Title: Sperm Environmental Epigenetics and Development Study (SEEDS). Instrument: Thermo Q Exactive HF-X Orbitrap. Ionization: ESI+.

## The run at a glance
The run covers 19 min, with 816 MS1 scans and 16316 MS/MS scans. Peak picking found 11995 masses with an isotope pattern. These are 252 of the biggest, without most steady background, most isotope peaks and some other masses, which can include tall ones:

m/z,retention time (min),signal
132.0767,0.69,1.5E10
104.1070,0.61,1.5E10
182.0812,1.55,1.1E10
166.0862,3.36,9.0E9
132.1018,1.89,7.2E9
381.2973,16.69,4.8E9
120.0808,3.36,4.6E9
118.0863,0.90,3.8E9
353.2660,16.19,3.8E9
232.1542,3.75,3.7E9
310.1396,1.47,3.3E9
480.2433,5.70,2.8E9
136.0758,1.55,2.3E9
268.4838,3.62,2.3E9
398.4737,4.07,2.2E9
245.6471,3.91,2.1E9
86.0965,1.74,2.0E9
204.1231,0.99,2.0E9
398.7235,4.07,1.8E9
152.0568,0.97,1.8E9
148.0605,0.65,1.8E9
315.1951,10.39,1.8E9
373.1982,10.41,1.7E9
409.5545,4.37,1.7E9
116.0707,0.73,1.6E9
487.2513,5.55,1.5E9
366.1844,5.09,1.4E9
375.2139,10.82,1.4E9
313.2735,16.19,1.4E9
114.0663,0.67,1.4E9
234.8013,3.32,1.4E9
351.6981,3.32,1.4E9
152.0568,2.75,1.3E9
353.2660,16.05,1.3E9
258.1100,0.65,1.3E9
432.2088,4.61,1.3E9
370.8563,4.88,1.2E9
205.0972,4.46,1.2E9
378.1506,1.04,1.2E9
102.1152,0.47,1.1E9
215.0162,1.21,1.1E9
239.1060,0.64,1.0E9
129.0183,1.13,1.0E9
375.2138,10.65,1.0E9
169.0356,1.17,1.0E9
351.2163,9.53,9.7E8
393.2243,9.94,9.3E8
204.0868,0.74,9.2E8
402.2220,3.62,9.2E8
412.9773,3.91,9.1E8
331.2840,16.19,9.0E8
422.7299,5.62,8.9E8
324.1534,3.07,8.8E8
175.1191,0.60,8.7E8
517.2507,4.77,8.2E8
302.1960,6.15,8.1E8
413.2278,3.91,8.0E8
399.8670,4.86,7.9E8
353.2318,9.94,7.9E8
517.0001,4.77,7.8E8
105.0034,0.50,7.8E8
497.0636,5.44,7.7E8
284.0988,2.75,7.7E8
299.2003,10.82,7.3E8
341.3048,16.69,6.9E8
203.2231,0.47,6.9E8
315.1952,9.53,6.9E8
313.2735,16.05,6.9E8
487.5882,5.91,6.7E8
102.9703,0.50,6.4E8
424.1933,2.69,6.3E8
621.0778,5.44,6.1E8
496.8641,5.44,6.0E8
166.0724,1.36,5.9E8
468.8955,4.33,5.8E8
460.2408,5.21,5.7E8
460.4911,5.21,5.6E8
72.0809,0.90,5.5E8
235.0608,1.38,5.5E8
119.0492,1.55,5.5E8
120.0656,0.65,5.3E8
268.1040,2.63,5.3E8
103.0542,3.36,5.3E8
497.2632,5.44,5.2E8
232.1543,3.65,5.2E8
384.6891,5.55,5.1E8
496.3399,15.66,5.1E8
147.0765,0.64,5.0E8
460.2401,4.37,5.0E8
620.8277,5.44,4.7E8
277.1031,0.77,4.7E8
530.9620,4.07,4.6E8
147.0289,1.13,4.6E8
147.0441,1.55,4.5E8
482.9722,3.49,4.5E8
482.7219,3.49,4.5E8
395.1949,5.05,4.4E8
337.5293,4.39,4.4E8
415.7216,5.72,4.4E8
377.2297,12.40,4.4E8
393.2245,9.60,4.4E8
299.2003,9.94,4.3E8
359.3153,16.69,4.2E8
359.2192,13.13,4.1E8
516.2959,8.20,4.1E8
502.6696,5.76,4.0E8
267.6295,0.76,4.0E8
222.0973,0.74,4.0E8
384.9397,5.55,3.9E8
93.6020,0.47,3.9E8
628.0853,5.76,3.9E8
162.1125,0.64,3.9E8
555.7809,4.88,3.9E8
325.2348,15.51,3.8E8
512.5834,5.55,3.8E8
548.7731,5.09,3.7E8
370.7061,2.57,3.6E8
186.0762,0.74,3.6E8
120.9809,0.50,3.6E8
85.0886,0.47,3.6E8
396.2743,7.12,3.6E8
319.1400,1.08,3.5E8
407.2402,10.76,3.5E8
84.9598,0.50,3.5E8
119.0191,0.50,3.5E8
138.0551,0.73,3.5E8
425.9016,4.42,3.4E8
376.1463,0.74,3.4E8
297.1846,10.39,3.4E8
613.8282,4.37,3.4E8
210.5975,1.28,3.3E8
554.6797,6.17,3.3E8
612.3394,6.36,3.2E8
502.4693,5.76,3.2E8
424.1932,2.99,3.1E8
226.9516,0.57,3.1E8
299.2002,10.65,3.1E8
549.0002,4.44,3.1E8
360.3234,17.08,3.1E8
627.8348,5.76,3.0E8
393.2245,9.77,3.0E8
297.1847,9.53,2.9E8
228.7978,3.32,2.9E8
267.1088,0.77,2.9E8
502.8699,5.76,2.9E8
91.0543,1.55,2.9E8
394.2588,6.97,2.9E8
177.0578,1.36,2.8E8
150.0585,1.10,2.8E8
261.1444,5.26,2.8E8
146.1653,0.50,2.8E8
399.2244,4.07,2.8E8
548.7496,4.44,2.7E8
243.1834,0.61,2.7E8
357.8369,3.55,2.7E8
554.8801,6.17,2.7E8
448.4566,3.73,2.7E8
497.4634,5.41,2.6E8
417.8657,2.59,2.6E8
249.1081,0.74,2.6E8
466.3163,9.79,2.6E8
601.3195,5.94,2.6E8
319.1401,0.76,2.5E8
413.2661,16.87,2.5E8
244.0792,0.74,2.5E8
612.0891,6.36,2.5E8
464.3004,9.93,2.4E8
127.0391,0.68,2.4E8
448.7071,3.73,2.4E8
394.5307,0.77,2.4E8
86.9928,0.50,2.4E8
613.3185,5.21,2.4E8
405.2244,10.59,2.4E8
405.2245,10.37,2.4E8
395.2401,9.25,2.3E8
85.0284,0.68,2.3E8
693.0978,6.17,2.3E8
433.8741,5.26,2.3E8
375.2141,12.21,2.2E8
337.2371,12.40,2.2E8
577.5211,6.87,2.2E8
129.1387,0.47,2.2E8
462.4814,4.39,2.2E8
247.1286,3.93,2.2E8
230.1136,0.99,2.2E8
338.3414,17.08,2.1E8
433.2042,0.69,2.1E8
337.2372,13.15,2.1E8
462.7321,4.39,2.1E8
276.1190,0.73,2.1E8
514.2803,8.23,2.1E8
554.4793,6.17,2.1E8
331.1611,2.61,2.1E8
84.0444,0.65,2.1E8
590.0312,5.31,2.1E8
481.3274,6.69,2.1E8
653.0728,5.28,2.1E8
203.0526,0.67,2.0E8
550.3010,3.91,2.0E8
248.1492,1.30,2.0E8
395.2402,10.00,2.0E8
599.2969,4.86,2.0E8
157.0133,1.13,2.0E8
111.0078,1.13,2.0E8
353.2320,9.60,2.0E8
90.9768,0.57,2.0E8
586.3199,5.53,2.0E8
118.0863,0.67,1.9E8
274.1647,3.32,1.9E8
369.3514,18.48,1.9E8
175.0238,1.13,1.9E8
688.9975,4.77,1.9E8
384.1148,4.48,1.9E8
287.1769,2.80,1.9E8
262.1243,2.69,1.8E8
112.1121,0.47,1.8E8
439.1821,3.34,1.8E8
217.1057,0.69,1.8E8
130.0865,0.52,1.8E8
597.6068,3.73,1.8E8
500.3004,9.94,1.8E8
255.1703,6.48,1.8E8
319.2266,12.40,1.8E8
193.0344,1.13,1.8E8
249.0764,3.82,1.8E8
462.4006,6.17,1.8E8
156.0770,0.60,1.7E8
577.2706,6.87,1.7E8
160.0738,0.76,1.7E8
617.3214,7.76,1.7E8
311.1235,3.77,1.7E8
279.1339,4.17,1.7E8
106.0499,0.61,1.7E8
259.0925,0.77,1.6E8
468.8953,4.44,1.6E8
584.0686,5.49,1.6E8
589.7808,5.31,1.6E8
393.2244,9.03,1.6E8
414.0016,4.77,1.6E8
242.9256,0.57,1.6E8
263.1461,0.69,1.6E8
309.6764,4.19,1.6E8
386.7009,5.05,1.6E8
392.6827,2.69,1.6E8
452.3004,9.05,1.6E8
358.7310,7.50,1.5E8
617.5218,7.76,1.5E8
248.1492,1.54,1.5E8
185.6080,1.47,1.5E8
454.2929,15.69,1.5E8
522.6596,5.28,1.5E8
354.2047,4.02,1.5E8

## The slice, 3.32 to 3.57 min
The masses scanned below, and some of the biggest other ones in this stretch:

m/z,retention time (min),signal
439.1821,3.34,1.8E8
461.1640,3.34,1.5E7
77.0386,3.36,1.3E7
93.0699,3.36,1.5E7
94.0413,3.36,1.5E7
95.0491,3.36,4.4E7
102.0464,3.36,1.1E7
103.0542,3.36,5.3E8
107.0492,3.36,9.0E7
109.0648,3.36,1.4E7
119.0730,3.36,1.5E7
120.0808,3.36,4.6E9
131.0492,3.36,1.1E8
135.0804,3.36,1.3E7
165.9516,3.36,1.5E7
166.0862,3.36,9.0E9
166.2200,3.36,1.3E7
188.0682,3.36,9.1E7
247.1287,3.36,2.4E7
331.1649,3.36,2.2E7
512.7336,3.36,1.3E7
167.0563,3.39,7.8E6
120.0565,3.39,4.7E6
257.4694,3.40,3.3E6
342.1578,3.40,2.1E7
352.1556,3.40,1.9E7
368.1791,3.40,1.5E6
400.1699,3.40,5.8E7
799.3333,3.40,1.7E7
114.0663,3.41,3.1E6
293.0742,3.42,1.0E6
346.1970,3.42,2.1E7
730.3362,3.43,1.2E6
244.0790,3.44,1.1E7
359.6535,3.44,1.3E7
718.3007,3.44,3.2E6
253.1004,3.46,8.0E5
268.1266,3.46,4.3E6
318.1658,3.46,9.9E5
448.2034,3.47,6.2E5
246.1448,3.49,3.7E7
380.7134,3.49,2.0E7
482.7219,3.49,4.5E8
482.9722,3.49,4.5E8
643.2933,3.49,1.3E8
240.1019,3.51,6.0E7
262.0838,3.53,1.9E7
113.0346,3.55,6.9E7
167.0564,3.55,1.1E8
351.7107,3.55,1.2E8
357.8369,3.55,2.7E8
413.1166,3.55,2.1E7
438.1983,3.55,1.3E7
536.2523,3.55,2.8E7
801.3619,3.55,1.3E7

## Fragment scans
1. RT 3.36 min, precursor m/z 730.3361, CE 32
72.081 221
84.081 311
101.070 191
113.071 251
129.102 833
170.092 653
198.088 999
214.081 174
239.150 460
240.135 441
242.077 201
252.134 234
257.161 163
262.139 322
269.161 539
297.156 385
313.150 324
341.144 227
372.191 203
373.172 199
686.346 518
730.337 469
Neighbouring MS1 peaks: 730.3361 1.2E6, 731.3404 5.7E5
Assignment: Peaks explained: 686.346 C37H45FN7O5+, 313.150 C13H21N4O5+, 269.161 C12H21N4O3+, 262.139 C10H20N3O5+, 170.092 C7H12N3O2+, 129.102 C6H13N2O+. Ion C38H45FN7O7+; neutral C38H44FN7O7, RDBE 20; structure open.

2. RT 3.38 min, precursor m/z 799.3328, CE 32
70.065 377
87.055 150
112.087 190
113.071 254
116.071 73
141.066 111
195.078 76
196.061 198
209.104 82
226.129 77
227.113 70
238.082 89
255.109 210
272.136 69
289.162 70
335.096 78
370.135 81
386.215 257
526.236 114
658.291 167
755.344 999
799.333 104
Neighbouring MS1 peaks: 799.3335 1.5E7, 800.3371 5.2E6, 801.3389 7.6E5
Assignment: Losses from the precursor: CO2 to 755.344. By mass alone: 141.066 C6H9N2O2+, 113.071 C5H9N2O+, 112.087 C5H10N3+, 87.055 C3H7N2O+, 70.065 C4H8N+. Commonly read as 70.065 (proline immonium), though other structures fit. Formula: undetermined. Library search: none.

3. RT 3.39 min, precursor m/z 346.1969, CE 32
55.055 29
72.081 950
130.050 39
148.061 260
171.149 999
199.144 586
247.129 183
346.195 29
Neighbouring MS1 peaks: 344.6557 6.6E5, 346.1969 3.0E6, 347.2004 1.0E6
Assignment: Fragments: 199.144 C10H19N2O2+, 171.149 C9H19N2O+, 148.061 C5H10NO4+, 72.081 C4H10N+. [M+H]+ of C15H27N3O6; a weak lead is Val-Val-Glu, CC(C)C(N)C(=O)NC(C(=O)NC(CCC(=O)O)C(=O)O)C(C)C or something close to it. Likely class: Polypeptides.

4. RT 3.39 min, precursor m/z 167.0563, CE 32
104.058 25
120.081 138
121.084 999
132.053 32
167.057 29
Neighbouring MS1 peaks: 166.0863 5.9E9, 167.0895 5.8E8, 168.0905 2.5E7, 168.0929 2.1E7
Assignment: Composition C6H7N4O2+; not identified further. This scan alone may not settle the call. Some main peaks are unassigned, so the spectrum may be mixed. The spectrum may be mixed.

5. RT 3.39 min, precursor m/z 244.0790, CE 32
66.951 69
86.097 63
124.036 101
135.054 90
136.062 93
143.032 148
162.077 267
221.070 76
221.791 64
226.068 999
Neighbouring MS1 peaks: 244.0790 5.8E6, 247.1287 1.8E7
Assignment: Losses from the precursor: H2O to 226.068. Candidate ion formulas, none certain: C8H15NNaO6+, score 0.51; C14H14NOS+, score 0.27. The first would be C8H15NO6 as [M+Na]+. Assuming C8H15NNaO6+: fragment formulas: 226.068 C8H13NNaO5+, 143.032 C4H8NaO4+, 86.097 C5H12N+. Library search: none.

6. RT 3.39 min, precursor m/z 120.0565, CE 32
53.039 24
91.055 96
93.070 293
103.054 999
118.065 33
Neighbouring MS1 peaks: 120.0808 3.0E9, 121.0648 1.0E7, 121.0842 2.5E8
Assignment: By mass alone: 103.054 C8H7+, 91.055 C7H7+. Formula: undetermined. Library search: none. The spectrum may be mixed.

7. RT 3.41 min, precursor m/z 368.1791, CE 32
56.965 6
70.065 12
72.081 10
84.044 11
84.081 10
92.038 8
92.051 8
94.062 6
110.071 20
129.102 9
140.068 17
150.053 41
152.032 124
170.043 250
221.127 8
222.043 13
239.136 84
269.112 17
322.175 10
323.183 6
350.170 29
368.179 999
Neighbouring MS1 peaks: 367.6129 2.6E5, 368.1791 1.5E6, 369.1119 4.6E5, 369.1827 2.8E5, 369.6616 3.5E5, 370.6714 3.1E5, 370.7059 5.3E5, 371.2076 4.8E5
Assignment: Elutes with scan 3, and together they fit one molecule, C15H27N3O6, as [M+H]+ there and [M+Na]+ here. That would make the ion C15H27N3NaO6+.

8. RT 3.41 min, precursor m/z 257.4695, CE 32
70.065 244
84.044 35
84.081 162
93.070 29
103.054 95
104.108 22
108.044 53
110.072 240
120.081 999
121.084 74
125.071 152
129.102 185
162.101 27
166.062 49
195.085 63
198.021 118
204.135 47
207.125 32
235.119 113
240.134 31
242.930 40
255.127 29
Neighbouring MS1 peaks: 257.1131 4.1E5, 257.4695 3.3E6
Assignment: Formula: undetermined. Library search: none.

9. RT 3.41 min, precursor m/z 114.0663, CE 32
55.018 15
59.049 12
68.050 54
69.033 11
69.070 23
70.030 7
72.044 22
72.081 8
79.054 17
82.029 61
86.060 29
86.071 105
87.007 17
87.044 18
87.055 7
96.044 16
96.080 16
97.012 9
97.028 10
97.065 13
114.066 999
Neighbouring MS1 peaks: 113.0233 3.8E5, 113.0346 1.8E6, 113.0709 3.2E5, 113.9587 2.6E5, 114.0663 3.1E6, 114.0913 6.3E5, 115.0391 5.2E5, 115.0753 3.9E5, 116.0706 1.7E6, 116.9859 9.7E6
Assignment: Losses from the precursor: CO to 86.071. Peaks explained: 86.071 C3H8N3+, 72.044 C3H6NO+, 59.049 C3H7O+, 55.018 C3H3O+. Likely Creatinine, CN1CC(=O)NC1=N or a close isomer (C4H7N3O, [M+H]+).

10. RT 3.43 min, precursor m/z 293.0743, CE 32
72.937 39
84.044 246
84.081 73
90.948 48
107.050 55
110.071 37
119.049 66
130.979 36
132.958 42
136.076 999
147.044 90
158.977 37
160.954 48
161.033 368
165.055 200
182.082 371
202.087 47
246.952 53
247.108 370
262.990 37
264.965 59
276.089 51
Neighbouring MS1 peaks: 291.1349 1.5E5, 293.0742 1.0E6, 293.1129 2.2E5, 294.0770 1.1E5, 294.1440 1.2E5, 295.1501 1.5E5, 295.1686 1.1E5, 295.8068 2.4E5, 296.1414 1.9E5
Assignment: Losses from the precursor: C5H8O4 to 161.033. C11H14N2NaO6+; most likely C11H14N2O6 as [M+Na]+. No structure assigned. This scan alone may not settle the call.

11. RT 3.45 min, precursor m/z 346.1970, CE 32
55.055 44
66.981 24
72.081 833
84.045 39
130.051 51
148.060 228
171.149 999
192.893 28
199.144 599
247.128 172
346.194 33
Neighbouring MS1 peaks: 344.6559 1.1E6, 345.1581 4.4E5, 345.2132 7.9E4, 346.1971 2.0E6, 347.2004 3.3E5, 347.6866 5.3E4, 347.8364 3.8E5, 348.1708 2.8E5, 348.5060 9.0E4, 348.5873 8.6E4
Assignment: Fragments: 199.144 C10H19N2O2+, 171.149 C9H19N2O+, 148.060 C5H10NO4+, 130.051 C5H8NO3+, 72.081 C4H10N+, 55.055 C4H7+. [M+H]+ of C15H27N3O6; a weak lead is Val-Val-Glu, CC(C)C(N)C(=O)NC(C(=O)NC(CCC(=O)O)C(=O)O)C(C)C or something close to it. Likely class: Polypeptides.

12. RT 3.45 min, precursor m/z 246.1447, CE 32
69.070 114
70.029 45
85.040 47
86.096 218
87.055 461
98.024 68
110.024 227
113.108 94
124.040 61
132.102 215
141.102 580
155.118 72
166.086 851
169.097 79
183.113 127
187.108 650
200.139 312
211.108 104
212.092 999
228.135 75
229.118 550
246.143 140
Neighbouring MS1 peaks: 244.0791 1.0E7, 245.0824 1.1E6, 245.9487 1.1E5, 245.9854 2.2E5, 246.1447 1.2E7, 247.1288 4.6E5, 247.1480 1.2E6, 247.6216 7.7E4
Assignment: Losses from the precursor: NH3 to 229.118, H2O + NH3 to 211.108, CH2O2 to 200.139. Assigned product ions: 229.118 C10H17N2O4+, 200.139 C9H18N3O2+, 187.108 C8H15N2O3+, 166.086 C9H12NO2+, 141.102 C7H13N2O+, 87.055 C3H7N2O+. C10H20N3O4+; most likely C10H19N3O4 as [M+H]+. No structure assigned. Likely class: Carboxylic acids and derivatives.
Candidates for C10H19N3O4 [M+H]+, with the chance of each: Asparaginyl-Isoleucine, CCC(C)C(NC(=O)C(N)CC(N)=O)C(=O)O: 18%; Asn-Leu, CC(C)CC(NC(=O)C(N)CC(N)=O)C(=O)O: 4%; not listed: 78%

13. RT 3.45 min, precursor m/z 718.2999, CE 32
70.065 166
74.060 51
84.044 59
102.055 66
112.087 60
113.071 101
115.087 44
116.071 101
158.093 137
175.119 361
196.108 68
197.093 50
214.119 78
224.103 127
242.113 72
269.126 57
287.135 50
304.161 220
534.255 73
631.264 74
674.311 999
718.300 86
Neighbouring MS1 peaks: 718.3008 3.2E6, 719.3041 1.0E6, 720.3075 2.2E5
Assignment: Losses from the precursor: CO2 to 674.311. Assigned ions: 674.311 C26H44N9O12+, 304.161 C11H22N5O5+, 175.119 C6H15N4O2+, 70.065 C4H8N+. C27H44N9O14+; most likely C27H43N9O14 as [M+H]+. No structure assigned. Likely class: Polypeptides.

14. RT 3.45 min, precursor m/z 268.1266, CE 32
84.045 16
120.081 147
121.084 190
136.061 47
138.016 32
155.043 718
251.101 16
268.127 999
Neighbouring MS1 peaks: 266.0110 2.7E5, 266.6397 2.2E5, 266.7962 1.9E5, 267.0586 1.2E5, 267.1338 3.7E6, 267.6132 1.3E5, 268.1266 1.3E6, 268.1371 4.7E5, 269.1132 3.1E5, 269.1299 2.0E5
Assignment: Elutes with scan 12, and together they fit one molecule, C10H19N3O4, as [M+H]+ there and [M+Na]+ here. The ion is then C10H19N3NaO4+.
Candidates for C10H19N3O4 [M+Na]+, with the chance of each: Ile-Asn, CCC(C)C(N)C(=O)NC(CC(N)=O)C(=O)O: 9%; leucylasparagine, CC(C)CC(N)C(=O)NC(CC(N)=O)C(=O)O: 5%; not listed: 86%

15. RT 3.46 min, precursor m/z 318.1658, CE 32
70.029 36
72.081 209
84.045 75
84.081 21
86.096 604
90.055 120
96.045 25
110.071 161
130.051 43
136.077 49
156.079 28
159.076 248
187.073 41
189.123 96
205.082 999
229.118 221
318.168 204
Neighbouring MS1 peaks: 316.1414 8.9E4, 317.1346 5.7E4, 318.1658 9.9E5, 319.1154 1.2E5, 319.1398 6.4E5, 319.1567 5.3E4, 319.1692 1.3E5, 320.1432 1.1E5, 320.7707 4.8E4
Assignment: C13H24N3O6+; most likely C13H23N3O6 as [M+H]+. No structure assigned. Likely class: Carboxylic acids and derivatives.
Candidates for C13H23N3O6 [M+H]+, with the chance of each: Leu-Asp-Ala, CC(C)CC(N)C(=O)NC(CC(=O)O)C(=O)NC(C)C(=O)O: 7%; Ile-Asp-Ala, CCC(C)C(N)C(=O)NC(CC(=O)O)C(=O)NC(C)C(=O)O: 7%; not listed: 86%

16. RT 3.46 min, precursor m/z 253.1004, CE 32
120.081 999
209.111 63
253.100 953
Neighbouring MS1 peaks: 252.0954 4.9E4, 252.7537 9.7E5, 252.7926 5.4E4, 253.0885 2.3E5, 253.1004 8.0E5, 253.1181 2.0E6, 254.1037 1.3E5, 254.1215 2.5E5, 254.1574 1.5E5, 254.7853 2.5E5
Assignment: Fragments: 209.111 C11H17N2S+, 120.081 C8H10N+. Best ion formula, uncertain: C12H17N2O2S+. The spectrum may be mixed.
Candidates for C12H16N2O2S [M+H]+, with the chance of each: CN(C)c1ccc(C2NC(C(=O)O)CS2)cc1: 13%; not listed: 87%

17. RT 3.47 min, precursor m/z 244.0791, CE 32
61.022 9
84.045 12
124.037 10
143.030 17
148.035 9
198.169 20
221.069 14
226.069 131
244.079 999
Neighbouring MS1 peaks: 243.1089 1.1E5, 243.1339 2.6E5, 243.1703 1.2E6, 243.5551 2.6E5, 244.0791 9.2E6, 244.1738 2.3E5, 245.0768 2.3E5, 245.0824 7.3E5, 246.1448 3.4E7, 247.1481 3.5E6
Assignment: Losses from the precursor: H2O to 226.069. C8H15NNaO6+; most likely C8H15NO6 as [M+Na]+. No structure assigned. Likely class: Organooxygen compounds. This scan alone may not settle the call.

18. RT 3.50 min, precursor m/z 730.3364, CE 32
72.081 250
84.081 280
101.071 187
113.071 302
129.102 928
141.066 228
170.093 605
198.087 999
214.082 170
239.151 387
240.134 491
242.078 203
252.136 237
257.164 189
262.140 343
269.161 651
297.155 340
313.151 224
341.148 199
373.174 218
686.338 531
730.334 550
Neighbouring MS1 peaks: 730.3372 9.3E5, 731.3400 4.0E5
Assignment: By mass alone: 141.066 C6H9N2O2+, 129.102 C6H13N2O+, 113.071 C5H9N2O+, 84.081 C5H10N+, 72.081 C4H10N+. Commonly read as 84.081 (lysine or pipecolate immonium), though other structures fit. Formula: undetermined. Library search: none.

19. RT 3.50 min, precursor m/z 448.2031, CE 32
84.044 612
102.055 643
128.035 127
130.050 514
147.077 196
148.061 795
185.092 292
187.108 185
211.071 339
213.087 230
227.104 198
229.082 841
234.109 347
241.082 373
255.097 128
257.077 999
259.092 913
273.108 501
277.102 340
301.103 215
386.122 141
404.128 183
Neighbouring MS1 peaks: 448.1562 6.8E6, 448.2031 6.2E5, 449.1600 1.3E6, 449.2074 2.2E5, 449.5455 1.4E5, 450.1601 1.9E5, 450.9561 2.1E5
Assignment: C17H30N5O9+; most likely C17H29N5O9 as [M+H]+. No structure assigned. Likely class: Polypeptides. This scan alone may not settle the call. The spectrum may be mixed.
Candidates for C17H29N5O9 [M+H]+, with the chance of each: CC(C)C(NC(=O)C(N)CC(=O)O)C(=O)NC(CO)C(=O)NC(CCC(N)=O)C(=O)O (in silico): 16%; not listed: 84%

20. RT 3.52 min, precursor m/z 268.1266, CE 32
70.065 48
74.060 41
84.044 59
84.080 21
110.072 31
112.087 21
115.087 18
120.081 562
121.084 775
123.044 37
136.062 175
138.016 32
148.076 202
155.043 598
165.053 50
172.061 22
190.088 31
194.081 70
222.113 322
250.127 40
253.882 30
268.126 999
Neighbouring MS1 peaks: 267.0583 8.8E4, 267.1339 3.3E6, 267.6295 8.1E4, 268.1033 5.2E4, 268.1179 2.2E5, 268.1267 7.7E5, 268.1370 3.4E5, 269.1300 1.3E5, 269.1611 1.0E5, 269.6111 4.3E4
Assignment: Comes out with scan 12, and the two masses fit one molecule, C10H19N3O4, as [M+H]+ there and [M+Na]+ here. That would make the ion C10H19N3NaO4+.
Candidates for C10H19N3O4 [M+Na]+, with the chance of each: Ile-Asn, CCC(C)C(N)C(=O)NC(CC(N)=O)C(=O)O: 7%; leucylasparagine, CC(C)CC(N)C(=O)NC(CC(N)=O)C(=O)O: 4%; not listed: 89%

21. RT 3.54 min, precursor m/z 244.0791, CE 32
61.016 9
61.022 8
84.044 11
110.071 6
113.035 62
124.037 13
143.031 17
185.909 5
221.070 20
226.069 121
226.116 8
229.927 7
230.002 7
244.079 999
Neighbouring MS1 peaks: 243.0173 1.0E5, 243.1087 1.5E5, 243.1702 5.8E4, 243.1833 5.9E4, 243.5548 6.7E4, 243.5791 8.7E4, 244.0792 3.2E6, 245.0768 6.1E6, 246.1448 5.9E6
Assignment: Losses from the precursor: H2O to 226.069. C8H15NNaO6+; most likely C8H15NO6 as [M+Na]+. No structure assigned. Likely class: Organooxygen compounds. This scan alone may not settle the call.

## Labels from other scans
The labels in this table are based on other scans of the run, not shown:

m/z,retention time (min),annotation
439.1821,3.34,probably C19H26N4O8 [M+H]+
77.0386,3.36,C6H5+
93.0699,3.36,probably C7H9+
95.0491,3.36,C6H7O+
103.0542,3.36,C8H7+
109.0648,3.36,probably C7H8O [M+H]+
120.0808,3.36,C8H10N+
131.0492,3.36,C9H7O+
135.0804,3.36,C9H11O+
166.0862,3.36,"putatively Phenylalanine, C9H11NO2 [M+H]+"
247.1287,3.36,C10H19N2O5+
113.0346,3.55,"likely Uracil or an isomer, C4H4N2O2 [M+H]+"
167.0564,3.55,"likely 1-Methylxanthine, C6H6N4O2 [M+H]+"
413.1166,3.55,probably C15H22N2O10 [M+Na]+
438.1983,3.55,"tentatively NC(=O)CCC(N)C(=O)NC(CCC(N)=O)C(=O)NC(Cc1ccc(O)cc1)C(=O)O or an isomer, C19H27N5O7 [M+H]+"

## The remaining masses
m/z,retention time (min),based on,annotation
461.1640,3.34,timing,probably [M+Na]+ of the molecule that gives 439.1821 (C19H26N4O8)
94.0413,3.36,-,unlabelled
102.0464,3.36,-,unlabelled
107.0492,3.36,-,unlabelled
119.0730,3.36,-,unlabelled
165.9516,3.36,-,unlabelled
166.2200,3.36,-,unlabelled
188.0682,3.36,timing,probably [M+Na]+ of the molecule that gives 166.0862 (putatively Phenylalanine)
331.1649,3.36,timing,probably [2M+H]+ of the molecule that gives 166.0862 (putatively Phenylalanine)
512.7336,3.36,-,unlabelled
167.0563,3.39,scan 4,probably C6H7N4O2+ (the spectrum may be mixed)
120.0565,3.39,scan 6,unlabelled
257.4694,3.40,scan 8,unlabelled
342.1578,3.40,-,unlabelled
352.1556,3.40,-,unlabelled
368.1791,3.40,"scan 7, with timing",probably [M+Na]+ of the molecule that gives 346.1970 (tentatively Val-Val-Glu or an isomer)
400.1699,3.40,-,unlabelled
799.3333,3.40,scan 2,unlabelled
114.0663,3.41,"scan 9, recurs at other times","likely Creatinine or an isomer, C4H7N3O [M+H]+ (perhaps background, or a peak's tail)"
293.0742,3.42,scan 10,probably C11H14N2O6 [M+Na]+
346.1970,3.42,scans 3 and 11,"tentatively Val-Val-Glu or an isomer, C15H27N3O6 [M+H]+"
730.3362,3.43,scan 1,C38H45FN7O7+
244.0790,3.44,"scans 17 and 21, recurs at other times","probably C8H15NO6 [M+Na]+ (perhaps background, or a peak's tail)"
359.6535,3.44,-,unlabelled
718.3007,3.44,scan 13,probably C27H43N9O14 [M+H]+
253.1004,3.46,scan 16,tentatively C12H17N2O2S+ (the spectrum may be mixed)
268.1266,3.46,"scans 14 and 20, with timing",probably [M+Na]+ of the molecule that gives 246.1448 (C10H19N3O4)
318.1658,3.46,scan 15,probably C13H23N3O6 [M+H]+
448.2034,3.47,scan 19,probably C17H29N5O9 [M+H]+ (the spectrum may be mixed)
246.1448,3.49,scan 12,probably C10H19N3O4 [M+H]+
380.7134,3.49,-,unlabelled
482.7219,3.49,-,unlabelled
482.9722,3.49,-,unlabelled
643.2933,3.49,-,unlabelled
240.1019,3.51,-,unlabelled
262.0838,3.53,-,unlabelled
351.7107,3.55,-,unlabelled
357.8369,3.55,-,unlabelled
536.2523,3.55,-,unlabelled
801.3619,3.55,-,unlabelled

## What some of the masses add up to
- At 3.34 min, 2 masses probably come from one molecule, C19H26N4O8: 439.1821 [M+H]+ and 461.1640 [M+Na]+.
- At 3.36 min, 3 masses probably come from one molecule, putatively Phenylalanine (C9H11NO2): 166.0862 [M+H]+, 188.0682 [M+Na]+ and 331.1649 [2M+H]+.
- At 3.42 min, 2 masses probably come from one molecule, tentatively Val-Val-Glu or an isomer (C15H27N3O6): 346.1970 [M+H]+ and 368.1791 [M+Na]+.
- At 3.49 min, 2 masses probably come from one molecule, C10H19N3O4: 246.1448 [M+H]+ and 268.1266 [M+Na]+.